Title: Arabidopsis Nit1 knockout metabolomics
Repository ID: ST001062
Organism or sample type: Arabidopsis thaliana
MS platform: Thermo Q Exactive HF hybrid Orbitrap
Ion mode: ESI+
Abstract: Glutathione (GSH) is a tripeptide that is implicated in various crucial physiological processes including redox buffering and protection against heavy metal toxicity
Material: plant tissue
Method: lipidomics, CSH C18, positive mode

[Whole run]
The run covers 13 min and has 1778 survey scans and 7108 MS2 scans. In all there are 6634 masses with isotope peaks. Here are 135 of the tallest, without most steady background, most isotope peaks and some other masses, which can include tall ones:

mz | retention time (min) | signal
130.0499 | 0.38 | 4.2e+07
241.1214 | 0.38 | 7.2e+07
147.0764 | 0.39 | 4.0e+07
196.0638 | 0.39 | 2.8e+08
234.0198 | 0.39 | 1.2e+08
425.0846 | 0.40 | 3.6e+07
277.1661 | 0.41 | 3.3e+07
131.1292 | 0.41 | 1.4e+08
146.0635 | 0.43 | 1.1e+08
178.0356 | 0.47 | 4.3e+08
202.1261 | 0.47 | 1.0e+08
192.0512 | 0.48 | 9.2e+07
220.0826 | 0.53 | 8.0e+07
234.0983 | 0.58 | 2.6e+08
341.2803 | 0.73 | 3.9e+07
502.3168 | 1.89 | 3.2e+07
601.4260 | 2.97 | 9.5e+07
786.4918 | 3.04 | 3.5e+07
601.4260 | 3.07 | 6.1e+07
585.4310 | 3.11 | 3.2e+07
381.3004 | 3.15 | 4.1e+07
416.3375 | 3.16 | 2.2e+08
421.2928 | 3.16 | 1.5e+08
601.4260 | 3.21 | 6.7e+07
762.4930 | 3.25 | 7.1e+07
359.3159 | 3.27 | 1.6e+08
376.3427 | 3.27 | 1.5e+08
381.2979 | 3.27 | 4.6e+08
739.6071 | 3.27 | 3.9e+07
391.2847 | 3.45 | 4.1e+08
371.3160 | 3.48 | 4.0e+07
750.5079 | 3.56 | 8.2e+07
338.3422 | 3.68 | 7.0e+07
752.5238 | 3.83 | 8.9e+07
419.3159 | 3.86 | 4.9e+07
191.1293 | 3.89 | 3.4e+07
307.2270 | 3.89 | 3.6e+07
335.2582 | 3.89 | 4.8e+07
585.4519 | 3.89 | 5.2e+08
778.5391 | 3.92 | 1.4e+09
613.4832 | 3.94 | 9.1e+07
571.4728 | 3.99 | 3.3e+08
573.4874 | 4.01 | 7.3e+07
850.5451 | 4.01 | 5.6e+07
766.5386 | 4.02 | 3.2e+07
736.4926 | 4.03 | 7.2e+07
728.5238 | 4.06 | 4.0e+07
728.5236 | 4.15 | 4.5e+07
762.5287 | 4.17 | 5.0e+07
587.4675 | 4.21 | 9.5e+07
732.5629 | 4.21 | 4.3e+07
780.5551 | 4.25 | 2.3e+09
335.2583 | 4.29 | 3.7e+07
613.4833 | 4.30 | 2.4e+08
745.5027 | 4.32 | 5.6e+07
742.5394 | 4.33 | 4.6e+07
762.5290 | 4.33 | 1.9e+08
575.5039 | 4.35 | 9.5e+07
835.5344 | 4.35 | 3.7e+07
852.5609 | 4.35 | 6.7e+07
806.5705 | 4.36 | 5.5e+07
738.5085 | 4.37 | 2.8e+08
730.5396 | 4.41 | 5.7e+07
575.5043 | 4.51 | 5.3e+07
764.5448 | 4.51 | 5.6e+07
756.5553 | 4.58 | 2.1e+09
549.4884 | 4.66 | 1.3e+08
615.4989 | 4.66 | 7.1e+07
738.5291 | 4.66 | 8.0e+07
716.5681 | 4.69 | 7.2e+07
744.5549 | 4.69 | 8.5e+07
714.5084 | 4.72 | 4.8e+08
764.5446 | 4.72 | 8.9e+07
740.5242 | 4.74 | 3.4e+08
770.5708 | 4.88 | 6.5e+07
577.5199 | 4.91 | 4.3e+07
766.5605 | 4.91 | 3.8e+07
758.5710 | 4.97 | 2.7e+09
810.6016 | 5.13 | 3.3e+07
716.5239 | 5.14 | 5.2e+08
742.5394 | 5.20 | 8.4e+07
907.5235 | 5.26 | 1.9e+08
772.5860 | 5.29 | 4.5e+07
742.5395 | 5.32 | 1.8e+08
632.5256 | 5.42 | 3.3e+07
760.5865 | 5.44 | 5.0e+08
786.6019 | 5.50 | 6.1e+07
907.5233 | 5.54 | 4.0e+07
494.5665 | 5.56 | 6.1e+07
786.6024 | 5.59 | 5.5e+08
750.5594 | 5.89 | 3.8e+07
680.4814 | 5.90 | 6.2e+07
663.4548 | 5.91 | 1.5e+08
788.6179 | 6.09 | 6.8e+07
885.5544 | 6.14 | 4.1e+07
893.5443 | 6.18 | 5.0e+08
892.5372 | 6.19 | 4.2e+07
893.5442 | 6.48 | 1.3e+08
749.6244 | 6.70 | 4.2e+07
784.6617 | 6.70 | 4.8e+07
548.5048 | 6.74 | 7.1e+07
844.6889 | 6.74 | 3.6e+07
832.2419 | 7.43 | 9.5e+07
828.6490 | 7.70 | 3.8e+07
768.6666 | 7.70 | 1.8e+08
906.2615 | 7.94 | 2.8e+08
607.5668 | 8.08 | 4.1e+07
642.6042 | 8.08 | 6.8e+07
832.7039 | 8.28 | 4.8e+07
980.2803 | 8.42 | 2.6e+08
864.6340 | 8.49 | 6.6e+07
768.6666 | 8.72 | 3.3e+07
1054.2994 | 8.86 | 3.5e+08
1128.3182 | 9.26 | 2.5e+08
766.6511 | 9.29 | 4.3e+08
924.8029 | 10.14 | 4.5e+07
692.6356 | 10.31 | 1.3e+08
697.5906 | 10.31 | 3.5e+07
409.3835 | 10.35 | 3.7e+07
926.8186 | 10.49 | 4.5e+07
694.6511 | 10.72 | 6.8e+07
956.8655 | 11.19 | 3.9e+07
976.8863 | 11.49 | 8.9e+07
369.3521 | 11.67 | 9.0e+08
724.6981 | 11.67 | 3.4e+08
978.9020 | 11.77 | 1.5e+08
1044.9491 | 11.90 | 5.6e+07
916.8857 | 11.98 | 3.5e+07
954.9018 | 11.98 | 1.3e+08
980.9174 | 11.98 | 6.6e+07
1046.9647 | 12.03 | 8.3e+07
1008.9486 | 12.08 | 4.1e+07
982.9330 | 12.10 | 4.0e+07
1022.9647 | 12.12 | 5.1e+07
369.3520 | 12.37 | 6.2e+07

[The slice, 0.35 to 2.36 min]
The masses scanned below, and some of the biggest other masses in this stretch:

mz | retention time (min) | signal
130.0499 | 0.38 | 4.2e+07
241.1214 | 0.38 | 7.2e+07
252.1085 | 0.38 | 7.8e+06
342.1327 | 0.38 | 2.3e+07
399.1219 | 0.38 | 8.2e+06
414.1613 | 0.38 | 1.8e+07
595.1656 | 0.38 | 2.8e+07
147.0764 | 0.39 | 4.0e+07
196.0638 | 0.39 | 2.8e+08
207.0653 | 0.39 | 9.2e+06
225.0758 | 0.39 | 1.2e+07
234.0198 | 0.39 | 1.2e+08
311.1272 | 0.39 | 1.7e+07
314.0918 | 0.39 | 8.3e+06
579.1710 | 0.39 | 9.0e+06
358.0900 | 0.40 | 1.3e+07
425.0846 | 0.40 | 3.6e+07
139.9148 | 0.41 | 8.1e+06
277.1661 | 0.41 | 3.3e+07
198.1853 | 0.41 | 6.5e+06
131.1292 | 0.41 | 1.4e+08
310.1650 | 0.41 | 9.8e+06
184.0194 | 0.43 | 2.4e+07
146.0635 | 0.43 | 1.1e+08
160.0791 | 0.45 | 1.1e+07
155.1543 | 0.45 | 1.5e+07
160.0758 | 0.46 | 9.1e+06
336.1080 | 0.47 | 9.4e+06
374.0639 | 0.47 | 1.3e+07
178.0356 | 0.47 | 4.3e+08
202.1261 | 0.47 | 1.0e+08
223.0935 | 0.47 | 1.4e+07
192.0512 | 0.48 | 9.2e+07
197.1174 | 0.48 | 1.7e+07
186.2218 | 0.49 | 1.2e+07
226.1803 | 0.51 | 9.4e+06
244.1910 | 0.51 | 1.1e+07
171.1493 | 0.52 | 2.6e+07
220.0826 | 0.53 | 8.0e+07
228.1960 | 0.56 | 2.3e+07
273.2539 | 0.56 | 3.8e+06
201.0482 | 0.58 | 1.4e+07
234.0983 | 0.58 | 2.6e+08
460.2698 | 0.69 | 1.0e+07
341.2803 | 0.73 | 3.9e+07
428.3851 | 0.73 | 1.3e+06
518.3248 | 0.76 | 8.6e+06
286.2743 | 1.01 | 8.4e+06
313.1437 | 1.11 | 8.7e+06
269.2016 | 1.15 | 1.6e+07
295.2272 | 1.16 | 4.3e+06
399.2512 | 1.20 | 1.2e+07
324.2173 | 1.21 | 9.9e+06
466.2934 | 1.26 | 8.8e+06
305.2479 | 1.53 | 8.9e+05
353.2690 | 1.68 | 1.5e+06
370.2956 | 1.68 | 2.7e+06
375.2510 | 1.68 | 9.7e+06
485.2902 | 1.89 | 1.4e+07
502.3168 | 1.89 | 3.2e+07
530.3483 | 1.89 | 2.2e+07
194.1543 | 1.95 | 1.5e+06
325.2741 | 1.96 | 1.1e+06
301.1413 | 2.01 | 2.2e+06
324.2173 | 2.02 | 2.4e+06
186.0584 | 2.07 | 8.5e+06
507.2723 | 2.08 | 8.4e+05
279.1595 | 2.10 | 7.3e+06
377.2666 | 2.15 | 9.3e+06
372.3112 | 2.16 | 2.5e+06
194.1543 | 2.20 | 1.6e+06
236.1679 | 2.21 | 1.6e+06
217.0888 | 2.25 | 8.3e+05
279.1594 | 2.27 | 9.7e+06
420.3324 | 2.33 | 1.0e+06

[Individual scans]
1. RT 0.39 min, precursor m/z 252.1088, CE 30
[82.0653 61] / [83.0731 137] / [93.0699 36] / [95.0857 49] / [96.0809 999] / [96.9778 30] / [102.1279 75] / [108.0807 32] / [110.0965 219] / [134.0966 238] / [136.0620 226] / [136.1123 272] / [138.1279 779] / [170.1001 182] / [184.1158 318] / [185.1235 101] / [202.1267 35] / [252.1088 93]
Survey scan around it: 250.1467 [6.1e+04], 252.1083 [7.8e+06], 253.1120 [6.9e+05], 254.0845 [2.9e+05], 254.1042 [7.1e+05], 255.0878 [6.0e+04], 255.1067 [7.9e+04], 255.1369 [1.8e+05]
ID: Ion formula C10H22NO2S2+; adduct and structure open. This ion alone may not settle the call.
Peak formulas, by exact mass:
- 82.0653 = C5H8N+
- 95.0857 = C7H11+
- 96.0809 = C6H10N+
- 102.1279 = C6H16N+
- 110.0965 = C7H12N+
- 134.0966 = C9H12N+
- 136.1123 = C9H14N+
- 138.1279 = C9H16N+
- 170.1001 = C9H16NS+
- 184.1158 = C10H18NS+
- 252.1088 = C10H22NO2S2+ (precursor)

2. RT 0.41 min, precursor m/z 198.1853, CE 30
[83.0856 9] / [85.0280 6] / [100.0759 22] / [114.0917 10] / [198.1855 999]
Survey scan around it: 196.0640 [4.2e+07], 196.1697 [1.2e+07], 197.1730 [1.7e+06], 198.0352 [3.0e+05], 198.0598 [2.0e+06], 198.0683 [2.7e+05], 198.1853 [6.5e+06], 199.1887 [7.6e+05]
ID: Ion formula C12H24NO+; adduct and structure open.
Peak formulas, by exact mass:
- 83.0856 = C6H11+
- 100.0759 = C5H10NO+ (loss of C7H14)
- 114.0917 = C6H12NO+ (loss of C6H12)
- 198.1855 = C12H24NO+ (precursor)

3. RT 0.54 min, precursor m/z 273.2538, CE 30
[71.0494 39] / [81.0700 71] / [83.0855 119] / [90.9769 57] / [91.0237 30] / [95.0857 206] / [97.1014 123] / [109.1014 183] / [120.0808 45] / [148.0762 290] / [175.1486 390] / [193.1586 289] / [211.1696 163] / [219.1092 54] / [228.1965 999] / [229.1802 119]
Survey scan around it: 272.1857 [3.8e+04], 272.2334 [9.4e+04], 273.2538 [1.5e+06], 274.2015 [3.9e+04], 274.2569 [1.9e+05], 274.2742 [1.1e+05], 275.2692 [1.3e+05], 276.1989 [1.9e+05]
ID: Ion formula C15H33N2O2+; adduct and structure open. This ion alone may not settle the call.
Peak formulas, by exact mass:
- 81.0700 = C6H9+
- 83.0855 = C6H11+
- 95.0857 = C7H11+
- 97.1014 = C7H13+
- 109.1014 = C8H13+
- 120.0808 = C8H10N+
- 228.1965 = C13H26NO2+ (loss of C2H7N)

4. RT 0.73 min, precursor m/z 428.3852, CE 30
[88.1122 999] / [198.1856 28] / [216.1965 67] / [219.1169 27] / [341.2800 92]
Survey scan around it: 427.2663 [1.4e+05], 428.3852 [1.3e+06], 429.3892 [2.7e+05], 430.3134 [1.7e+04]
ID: Formula only (level 4): C24H49N3O3, [M+H]+.
Peak formulas, by exact mass:
- 88.1122 = C5H14N+
- 216.1965 = C12H26NO2+
- 341.2800 = C19H37N2O3+ (loss of C5H13N)

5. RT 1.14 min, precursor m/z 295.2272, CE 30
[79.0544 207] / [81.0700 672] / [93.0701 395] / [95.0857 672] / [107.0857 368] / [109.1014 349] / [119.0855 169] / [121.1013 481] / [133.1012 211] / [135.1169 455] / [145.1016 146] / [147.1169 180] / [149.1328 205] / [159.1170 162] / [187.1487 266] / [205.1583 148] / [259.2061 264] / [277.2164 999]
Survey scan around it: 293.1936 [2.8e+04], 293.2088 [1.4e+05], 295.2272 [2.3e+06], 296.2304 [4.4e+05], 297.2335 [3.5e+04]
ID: Ion formula C18H31O3+; adduct and structure open.
Peak formulas, by exact mass:
- 79.0544 = C6H7+
- 81.0700 = C6H9+
- 93.0701 = C7H9+
- 95.0857 = C7H11+
- 107.0857 = C8H11+
- 109.1014 = C8H13+
- 119.0855 = C9H11+
- 133.1012 = C10H13+
- 135.1169 = C10H15+
- 145.1016 = C11H13+
- 147.1169 = C11H15+
- 149.1328 = C11H17+
- 159.1170 = C12H15+
- 205.1583 = C14H21O+ (loss of C4H10O2)
- 259.2061 = C18H27O+ (loss of 2 H2O)
- 277.2164 = C18H29O2+ (loss of H2O)

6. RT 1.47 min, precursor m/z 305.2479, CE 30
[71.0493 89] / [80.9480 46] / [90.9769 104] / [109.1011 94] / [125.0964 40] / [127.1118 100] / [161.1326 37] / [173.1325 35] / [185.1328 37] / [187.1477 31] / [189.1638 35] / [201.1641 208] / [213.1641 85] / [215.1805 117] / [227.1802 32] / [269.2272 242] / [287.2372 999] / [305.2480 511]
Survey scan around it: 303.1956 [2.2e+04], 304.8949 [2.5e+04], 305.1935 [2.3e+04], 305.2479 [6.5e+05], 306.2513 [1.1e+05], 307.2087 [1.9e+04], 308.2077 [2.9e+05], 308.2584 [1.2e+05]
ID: Likely formula C20H32O2 ([M+H]+, ion C20H33O2+).
Chance of each structure for C20H32O2 [M+H]+:
- 0.08 C=C1CCC(C(C)CCC(=O)C(C)C)C(O)C2C(C)=CCC12
- 0.04 C=C1CCC(=O)C(C)CCC2C1CC2(C)CCC(=O)C(C)C
- 0.88 not listed
Peak formulas, by exact mass:
- 71.0493 = C4H7O+
- 109.1011 = C8H13+
- 125.0964 = C8H13O+
- 127.1118 = C8H15O+
- 201.1641 = C15H21+
- 215.1805 = C16H23+ (loss of C4H10O2)
- 269.2272 = C20H29+ (loss of 2 H2O)
- 287.2372 = C20H31O+ (loss of H2O)
- 305.2480 = C20H33O2+ (precursor)

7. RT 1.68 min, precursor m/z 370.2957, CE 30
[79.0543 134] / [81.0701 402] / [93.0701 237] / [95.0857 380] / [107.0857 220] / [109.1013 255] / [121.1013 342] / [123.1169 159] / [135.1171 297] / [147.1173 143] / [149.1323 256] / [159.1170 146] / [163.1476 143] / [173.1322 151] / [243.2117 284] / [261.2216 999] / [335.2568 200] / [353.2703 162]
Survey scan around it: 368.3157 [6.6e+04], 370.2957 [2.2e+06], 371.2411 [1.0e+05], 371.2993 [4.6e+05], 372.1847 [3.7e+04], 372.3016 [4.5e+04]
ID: Level 3: C21H36O4 | [M+NH4]+ | MG 18:3 or isomer. Class: monoacylglycerol.
Peak formulas, by exact mass:
- 79.0543 = C6H7+
- 81.0701 = C6H9+
- 93.0701 = C7H9+
- 95.0857 = C7H11+
- 107.0857 = C8H11+
- 109.1013 = C8H13+
- 123.1169 = C9H15+
- 135.1171 = C10H15+
- 147.1173 = C11H15+
- 149.1323 = C11H17+
- 159.1170 = C12H15+
- 163.1476 = C12H19+
- 173.1322 = C13H17+
- 243.2117 = C18H27+
- 261.2216 = C18H29O+

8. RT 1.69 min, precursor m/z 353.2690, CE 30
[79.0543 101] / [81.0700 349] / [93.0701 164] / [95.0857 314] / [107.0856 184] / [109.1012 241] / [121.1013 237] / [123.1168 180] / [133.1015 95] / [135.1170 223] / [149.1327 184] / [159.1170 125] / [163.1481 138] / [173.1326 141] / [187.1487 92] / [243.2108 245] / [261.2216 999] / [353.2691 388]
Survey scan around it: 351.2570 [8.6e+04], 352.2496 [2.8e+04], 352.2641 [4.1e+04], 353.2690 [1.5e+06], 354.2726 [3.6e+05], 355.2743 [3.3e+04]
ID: Appears at about the same time as scan 7, and together they fit one molecule, C21H36O4, as [M+NH4]+ there and [M+H]+ here. So this ion is probably C21H37O4+.
Peak formulas, by exact mass:
- 79.0543 = C6H7+
- 81.0700 = C6H9+
- 93.0701 = C7H9+
- 95.0857 = C7H11+
- 107.0856 = C8H11+
- 109.1012 = C8H13+
- 123.1168 = C9H15+
- 133.1015 = C10H13+
- 135.1170 = C10H15+
- 149.1327 = C11H17+
- 159.1170 = C12H15+
- 163.1481 = C12H19+
- 173.1326 = C13H17+
- 187.1487 = C14H19+
- 243.2108 = C18H27+
- 261.2216 = C18H29O+ (loss of C3H8O3)
- 353.2691 = C21H37O4+ (precursor)

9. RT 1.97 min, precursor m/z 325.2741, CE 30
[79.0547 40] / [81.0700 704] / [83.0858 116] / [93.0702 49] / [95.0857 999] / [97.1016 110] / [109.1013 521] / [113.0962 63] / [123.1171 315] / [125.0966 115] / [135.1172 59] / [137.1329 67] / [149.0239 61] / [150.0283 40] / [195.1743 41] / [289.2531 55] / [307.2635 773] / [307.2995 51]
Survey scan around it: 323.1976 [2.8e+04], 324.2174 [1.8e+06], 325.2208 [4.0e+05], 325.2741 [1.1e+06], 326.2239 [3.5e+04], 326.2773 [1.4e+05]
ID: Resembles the [M+H-H2O]+ spectrum of FA 20:2 (m/z 291.2682); the precursor differs by +H2O2. That gives C20H37O3+. The formula is firmer than the structure.
Peak formulas, by exact mass:
- 79.0547 = C6H7+
- 81.0700 = C6H9+
- 83.0858 = C6H11+
- 93.0702 = C7H9+
- 95.0857 = C7H11+
- 97.1016 = C7H13+
- 109.1013 = C8H13+
- 113.0962 = C7H13O+
- 123.1171 = C9H15+
- 135.1172 = C10H15+
- 137.1329 = C10H17+
- 307.2635 = C20H35O2+ (loss of H2O)

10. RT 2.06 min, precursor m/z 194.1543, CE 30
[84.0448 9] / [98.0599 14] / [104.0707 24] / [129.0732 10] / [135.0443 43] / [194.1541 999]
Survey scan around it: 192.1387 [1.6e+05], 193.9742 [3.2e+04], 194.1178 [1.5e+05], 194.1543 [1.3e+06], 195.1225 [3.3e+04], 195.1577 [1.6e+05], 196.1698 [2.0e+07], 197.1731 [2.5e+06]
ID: Ion formula probably C12H20NO+. The call may need more than this one scan.

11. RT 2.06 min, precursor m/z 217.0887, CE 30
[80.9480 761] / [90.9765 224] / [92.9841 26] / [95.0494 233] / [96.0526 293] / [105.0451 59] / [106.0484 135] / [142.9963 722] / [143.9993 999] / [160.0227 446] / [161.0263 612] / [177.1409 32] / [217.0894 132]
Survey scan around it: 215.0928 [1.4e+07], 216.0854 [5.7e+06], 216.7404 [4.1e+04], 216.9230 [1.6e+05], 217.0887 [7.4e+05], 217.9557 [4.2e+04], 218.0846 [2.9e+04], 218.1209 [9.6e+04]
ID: Losses from the precursor: C4H8 to 161.0263. Fragments with one fitting formula: 95.0494 C6H7O+.

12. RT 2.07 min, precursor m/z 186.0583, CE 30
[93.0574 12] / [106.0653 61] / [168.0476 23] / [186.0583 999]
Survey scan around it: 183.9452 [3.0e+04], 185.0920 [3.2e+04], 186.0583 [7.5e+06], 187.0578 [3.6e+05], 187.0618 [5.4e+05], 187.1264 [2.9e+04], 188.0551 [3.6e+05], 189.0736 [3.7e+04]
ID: Ion formula probably C8H12NO2S+. The call may need more than this one scan.
Peak formulas, by exact mass:
- 93.0574 = C6H7N+•
- 106.0653 = C7H8N+ (loss of CH4O2S)
- 168.0476 = C8H10NOS+ (loss of H2O)
- 186.0583 = C8H12NO2S+ (precursor)

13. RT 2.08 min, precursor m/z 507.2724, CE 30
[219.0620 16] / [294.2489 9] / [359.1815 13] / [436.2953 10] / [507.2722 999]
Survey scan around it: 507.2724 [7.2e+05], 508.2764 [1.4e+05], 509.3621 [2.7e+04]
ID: Ion formula probably C29H40NaO6+. A better scan would help confirm this.

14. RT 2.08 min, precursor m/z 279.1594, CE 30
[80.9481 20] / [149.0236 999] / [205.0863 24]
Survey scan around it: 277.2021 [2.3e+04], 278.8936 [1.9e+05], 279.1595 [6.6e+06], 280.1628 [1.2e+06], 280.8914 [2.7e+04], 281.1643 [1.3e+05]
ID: Tentatively Dibutyl phthalate, CCCCOC(=O)c1ccccc1C(=O)OCCCC or a related isomer (C16H22O4, [M+H]+). Class: Benzene and substituted derivatives.
Chance of each structure for C16H22O4 [M+H]+:
- 0.44 Dibutyl phthalate, CCCCOC(=O)c1ccccc1C(=O)OCCCC
- 0.04 Diisobutyl phthalate, CC(C)COC(=O)c1ccccc1C(=O)OCC(C)C
- 0.04 Octyl hydrogen phthalate, CCCCCCCCOC(=O)c1ccccc1C(=O)O
- 0.04 Butyl isobutyl phthalate, CCCCOC(=O)c1ccccc1C(=O)OCC(C)C
- 0.44 not listed
Peak formulas, by exact mass:
- 149.0236 = C8H5O3+

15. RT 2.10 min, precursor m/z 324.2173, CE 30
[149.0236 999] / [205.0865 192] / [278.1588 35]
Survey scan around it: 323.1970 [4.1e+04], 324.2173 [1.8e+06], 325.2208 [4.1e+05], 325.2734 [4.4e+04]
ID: Ion formula probably C18H30NO4+. Class: Benzene and substituted derivatives.
Chance of each structure for C18H26O4 [M+NH4]+:
- 0.10 Dipentyl phthalate, CCCCCOC(=O)c1ccccc1C(=O)OCCCCC
- 0.90 not listed
Peak formulas, by exact mass:
- 149.0236 = C8H5O3+

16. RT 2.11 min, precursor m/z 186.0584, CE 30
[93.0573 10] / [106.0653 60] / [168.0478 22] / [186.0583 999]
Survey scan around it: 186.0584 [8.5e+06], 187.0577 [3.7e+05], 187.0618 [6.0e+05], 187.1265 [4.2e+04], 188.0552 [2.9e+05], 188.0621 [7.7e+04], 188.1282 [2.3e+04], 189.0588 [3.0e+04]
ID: Ion formula probably C8H12NO2S+. The call may need more than this one scan.
Peak formulas, by exact mass:
- 93.0573 = C6H7N+•
- 106.0653 = C7H8N+ (loss of CH4O2S)
- 168.0478 = C8H10NOS+ (loss of H2O)
- 186.0583 = C8H12NO2S+ (precursor)

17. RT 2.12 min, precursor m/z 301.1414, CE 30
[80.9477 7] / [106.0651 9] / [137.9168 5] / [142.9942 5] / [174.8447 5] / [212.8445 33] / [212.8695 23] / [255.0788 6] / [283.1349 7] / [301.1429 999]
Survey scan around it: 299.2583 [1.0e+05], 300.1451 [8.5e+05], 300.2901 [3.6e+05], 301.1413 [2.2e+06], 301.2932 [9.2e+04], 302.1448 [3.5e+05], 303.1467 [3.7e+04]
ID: Ion formula C16H22NaO4+; adduct and structure open. A better scan would help confirm this.

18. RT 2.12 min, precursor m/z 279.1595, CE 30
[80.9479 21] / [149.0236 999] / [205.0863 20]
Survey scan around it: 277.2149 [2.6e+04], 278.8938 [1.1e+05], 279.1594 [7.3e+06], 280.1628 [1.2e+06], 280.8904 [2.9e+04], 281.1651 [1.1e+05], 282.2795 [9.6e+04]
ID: Tentatively Dibutyl phthalate, CCCCOC(=O)c1ccccc1C(=O)OCCCC or a related isomer (C16H22O4, [M+H]+). Class: Benzene and substituted derivatives.
Chance of each structure for C16H22O4 [M+H]+:
- 0.44 Dibutyl phthalate, CCCCOC(=O)c1ccccc1C(=O)OCCCC
- 0.05 Diisobutyl phthalate, CC(C)COC(=O)c1ccccc1C(=O)OCC(C)C
- 0.04 Octyl hydrogen phthalate, CCCCCCCCOC(=O)c1ccccc1C(=O)O
- 0.47 not listed
Peak formulas, by exact mass:
- 149.0236 = C8H5O3+

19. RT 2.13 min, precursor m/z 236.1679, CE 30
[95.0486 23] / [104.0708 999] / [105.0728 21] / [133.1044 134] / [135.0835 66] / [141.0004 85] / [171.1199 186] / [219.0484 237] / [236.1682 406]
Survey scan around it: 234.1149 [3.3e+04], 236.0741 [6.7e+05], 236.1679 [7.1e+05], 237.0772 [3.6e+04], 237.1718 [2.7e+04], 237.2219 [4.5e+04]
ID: Formula candidates: C11H26NO2S+ 0.56. Under C11H26NO2S+: fragment formulas: 171.1199 C10H19S+, 135.0835 C6H15OS+, 133.1044 C7H17S+, 104.0708 C4H10NO2+.

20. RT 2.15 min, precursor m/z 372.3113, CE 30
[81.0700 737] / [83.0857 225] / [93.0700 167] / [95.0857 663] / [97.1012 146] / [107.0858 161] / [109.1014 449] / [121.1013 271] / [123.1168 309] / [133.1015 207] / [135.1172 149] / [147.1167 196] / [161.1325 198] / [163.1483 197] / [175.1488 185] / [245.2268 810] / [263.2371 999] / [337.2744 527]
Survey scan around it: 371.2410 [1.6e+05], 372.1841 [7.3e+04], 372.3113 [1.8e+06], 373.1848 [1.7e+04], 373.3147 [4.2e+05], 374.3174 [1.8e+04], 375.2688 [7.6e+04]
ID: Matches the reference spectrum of MG 18:2: C21H38O4, ion [M+NH4]+.
Peak formulas, by exact mass:
- 81.0700 = C6H9+
- 83.0857 = C6H11+
- 93.0700 = C7H9+
- 95.0857 = C7H11+
- 97.1012 = C7H13+
- 107.0858 = C8H11+
- 109.1014 = C8H13+
- 123.1168 = C9H15+
- 133.1015 = C10H13+
- 135.1172 = C10H15+
- 147.1167 = C11H15+
- 161.1325 = C12H17+
- 163.1483 = C12H19+
- 175.1488 = C13H19+
- 245.2268 = C18H29+
- 263.2371 = C18H31O+
- 337.2744 = C21H37O3+ (loss of H2O + NH3)

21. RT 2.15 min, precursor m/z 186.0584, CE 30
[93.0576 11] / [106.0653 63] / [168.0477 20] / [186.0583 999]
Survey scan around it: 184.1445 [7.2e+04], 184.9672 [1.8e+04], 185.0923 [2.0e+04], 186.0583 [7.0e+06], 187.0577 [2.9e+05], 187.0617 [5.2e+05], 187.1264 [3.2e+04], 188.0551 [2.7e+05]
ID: Ion formula probably C8H12NO2S+. The call may need more than this one scan.
Peak formulas, by exact mass:
- 93.0576 = C6H7N+•
- 106.0653 = C7H8N+ (loss of CH4O2S)
- 168.0477 = C8H10NOS+ (loss of H2O)
- 186.0583 = C8H12NO2S+ (precursor)

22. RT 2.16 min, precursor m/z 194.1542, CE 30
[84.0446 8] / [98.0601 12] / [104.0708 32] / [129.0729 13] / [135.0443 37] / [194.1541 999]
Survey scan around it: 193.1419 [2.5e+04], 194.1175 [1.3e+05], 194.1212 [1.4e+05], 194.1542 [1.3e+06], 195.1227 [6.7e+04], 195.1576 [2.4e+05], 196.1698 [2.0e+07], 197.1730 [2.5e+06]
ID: Ion formula probably C12H20NO+. The call may need more than this one scan.

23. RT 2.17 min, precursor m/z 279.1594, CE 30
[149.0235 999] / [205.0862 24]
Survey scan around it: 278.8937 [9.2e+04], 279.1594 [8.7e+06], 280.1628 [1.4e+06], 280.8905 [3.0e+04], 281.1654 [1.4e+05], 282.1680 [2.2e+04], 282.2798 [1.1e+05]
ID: Likely formula C16H22O4 ([M+H]+, ion C16H23O4+).
Chance of each structure for C16H22O4 [M+H]+:
- 0.44 Dibutyl phthalate, CCCCOC(=O)c1ccccc1C(=O)OCCCC
- 0.05 Diisobutyl phthalate, CC(C)COC(=O)c1ccccc1C(=O)OCC(C)C
- 0.05 Octyl hydrogen phthalate, CCCCCCCCOC(=O)c1ccccc1C(=O)O
- 0.04 Butyl isobutyl phthalate, CCCCOC(=O)c1ccccc1C(=O)OCC(C)C
- 0.42 not listed
Peak formulas, by exact mass:
- 149.0235 = C8H5O3+

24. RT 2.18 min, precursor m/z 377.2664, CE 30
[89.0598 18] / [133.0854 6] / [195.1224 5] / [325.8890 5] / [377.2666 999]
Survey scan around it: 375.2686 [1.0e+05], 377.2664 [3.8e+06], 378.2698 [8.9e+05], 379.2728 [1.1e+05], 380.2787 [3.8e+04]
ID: Elutes with scan 20, and together they fit one molecule, C21H38O4, as [M+NH4]+ there and [M+Na]+ here. [M+Na]+ of MG 18:2, C21H38O4. This ion alone may not settle the call.

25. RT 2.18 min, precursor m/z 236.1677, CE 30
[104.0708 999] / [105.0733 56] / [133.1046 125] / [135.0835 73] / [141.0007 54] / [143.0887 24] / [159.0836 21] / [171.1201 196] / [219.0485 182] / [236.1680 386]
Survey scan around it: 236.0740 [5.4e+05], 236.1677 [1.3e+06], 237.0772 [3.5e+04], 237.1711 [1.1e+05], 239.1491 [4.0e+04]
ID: Fragments with one fitting formula: 104.0708 C4H10NO2+. Formula candidates: C11H26NO2S+ 0.38.

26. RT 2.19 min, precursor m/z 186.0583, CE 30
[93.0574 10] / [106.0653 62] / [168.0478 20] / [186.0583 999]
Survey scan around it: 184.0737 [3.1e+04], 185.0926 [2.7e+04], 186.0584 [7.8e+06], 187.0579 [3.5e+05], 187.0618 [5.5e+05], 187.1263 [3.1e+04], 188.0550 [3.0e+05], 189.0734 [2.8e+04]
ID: Ion formula probably C8H12NO2S+. The call may need more than this one scan.
Peak formulas, by exact mass:
- 93.0574 = C6H7N+•
- 106.0653 = C7H8N+ (loss of CH4O2S)
- 168.0478 = C8H10NOS+ (loss of H2O)
- 186.0583 = C8H12NO2S+ (precursor)

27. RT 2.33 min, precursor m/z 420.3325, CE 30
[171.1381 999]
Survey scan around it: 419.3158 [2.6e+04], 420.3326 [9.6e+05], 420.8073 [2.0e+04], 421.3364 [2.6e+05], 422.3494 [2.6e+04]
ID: Ion formula C22H46NO6+; adduct and structure open.
Peak formulas, by exact mass:
- 171.1381 = C10H19O2+

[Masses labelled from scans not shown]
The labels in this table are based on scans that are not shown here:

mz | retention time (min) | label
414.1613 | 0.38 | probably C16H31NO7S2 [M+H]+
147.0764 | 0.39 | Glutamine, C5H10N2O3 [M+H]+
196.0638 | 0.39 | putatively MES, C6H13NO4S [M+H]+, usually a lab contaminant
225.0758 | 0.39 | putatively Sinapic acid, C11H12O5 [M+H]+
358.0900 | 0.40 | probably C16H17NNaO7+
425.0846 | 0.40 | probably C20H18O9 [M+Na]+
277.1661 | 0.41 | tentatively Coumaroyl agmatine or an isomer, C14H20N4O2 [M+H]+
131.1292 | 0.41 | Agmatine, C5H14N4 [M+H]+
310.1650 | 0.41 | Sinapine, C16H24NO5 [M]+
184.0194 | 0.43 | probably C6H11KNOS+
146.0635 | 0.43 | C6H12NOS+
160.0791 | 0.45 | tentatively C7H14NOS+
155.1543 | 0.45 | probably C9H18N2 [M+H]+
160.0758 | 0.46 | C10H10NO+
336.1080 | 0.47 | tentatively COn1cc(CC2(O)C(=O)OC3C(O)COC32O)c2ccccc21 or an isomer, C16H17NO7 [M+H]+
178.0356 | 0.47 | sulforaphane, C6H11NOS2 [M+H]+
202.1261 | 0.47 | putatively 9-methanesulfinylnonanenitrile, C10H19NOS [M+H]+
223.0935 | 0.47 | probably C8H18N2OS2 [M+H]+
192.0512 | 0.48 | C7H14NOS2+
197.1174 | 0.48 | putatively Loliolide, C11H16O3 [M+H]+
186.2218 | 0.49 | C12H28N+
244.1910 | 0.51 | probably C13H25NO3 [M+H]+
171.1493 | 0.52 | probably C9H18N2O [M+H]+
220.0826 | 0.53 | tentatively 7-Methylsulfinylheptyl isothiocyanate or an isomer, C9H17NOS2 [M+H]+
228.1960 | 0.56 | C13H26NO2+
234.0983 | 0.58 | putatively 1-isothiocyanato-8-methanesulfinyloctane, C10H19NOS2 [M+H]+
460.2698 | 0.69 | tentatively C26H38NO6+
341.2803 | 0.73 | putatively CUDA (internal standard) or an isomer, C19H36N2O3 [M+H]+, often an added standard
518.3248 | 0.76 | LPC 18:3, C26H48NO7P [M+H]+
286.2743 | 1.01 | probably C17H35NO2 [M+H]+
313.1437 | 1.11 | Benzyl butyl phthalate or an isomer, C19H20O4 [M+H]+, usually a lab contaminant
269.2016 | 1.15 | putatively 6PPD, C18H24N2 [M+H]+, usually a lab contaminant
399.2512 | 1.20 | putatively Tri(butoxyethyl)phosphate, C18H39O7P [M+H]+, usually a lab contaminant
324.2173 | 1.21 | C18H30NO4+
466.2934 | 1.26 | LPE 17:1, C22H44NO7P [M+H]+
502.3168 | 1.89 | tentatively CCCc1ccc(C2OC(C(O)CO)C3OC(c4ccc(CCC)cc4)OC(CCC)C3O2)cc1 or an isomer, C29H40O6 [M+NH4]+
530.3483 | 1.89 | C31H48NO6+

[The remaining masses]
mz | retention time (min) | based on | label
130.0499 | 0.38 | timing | probably [M+H-NH3]+ of the molecule that gives 147.0764 (Glutamine)
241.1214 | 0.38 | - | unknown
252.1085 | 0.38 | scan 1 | probably C10H22NO2S2+
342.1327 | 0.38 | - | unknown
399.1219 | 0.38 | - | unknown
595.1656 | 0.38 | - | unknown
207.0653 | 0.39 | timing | probably [M+H-H2O]+ of the molecule that gives 225.0758 (putatively Sinapic acid)
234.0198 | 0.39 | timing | probably [M+K]+ of the molecule that gives 196.0638 (putatively MES), usually a lab contaminant
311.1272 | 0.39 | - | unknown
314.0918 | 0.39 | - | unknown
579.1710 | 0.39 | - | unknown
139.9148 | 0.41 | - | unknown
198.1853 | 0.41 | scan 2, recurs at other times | C12H24NO+ (perhaps background, or a peak's tail)
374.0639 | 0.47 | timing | probably [M+K]+ of the molecule that gives 336.1080 (tentatively COn1cc(CC2(O)C(=O)OC3C(O)COC32O)c2ccccc21 or an isomer)
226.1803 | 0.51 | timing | probably [M+H-H2O]+ of the molecule that gives 244.1910 (C13H25NO3)
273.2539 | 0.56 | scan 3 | probably C15H33N2O2+
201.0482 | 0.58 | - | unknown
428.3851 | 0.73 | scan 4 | probably C24H49N3O3 [M+H]+
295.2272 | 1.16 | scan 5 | C18H31O3+
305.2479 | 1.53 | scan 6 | probably C20H32O2 [M+H]+
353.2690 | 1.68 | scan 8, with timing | probably [M+H]+ of the molecule that gives 370.2956 (tentatively MG 18:3 or an isomer)
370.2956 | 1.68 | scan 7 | tentatively MG 18:3 or an isomer, C21H36O4 [M+NH4]+
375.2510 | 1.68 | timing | probably [M+Na]+ of the molecule that gives 370.2956 (tentatively MG 18:3 or an isomer)
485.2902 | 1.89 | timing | probably [M+H]+ of the molecule that gives 502.3168 (C29H40O6)
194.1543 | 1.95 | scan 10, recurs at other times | tentatively C12H20NO+ (perhaps background, or a peak's tail)
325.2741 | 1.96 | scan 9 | C20H37O3+
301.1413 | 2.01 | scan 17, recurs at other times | probably C16H22NaO4+ (perhaps background, or a peak's tail)
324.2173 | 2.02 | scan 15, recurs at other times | tentatively C18H30NO4+ (perhaps background, or a peak's tail)
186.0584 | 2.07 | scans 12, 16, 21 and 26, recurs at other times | tentatively C8H12NO2S+ (perhaps background, or a peak's tail)
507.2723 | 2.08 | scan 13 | tentatively C29H40NaO6+
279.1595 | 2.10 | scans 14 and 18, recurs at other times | tentatively Dibutyl phthalate or an isomer, C16H22O4 [M+H]+, usually a lab contaminant (perhaps background, or a peak's tail)
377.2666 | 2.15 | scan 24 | likely MG 18:2, C21H38O4 [M+Na]+
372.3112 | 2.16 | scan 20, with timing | probably [M+NH4]+ of the molecule that gives 377.2666 (likely MG 18:2)
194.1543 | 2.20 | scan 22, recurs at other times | tentatively C12H20NO+ (perhaps background, or a peak's tail)
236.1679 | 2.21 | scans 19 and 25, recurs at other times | unknown (perhaps background, or a peak's tail)
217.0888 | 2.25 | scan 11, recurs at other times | unknown (perhaps background, or a peak's tail)
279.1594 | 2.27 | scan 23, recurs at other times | probably C16H22O4 [M+H]+ (perhaps background, or a peak's tail)
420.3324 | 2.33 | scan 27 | C22H46NO6+

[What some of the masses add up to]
- At 0.39 min, 2 masses probably come from one molecule, putatively MES (C6H13NO4S), usually a lab contaminant: 196.0638 [M+H]+ and 234.0198 [M+K]+.
- At 0.39 min, 2 masses probably come from one molecule, Glutamine (C5H10N2O3): 147.0764 [M+H]+ and 130.0499 [M+H-NH3]+.
- At 0.39 min, 2 masses probably come from one molecule, putatively Sinapic acid (C11H12O5): 225.0758 [M+H]+ and 207.0653 [M+H-H2O]+.
- At 0.47 min, 2 masses probably come from one molecule, tentatively COn1cc(CC2(O)C(=O)OC3C(O)COC32O)c2ccccc21 or an isomer (C16H17NO7): 336.1080 [M+H]+ and 374.0639 [M+K]+.
- At 0.51 min, 2 masses probably come from one molecule, C13H25NO3: 244.1910 [M+H]+ and 226.1803 [M+H-H2O]+.
- At 1.68 min, 3 masses probably come from one molecule, tentatively MG 18:3 or an isomer (C21H36O4): 370.2956 [M+NH4]+, 353.2690 [M+H]+ and 375.2510 [M+Na]+.
- At 1.89 min, 2 masses probably come from one molecule, tentatively CCCc1ccc(C2OC(C(O)CO)C3OC(c4ccc(CCC)cc4)OC(CCC)C3O2)cc1 or an isomer (C29H40O6): 502.3168 [M+NH4]+ and 485.2902 [M+H]+.
- At 2.15 min, 2 masses probably come from one molecule, likely MG 18:2 (C21H38O4): 377.2666 [M+Na]+ and 372.3112 [M+NH4]+.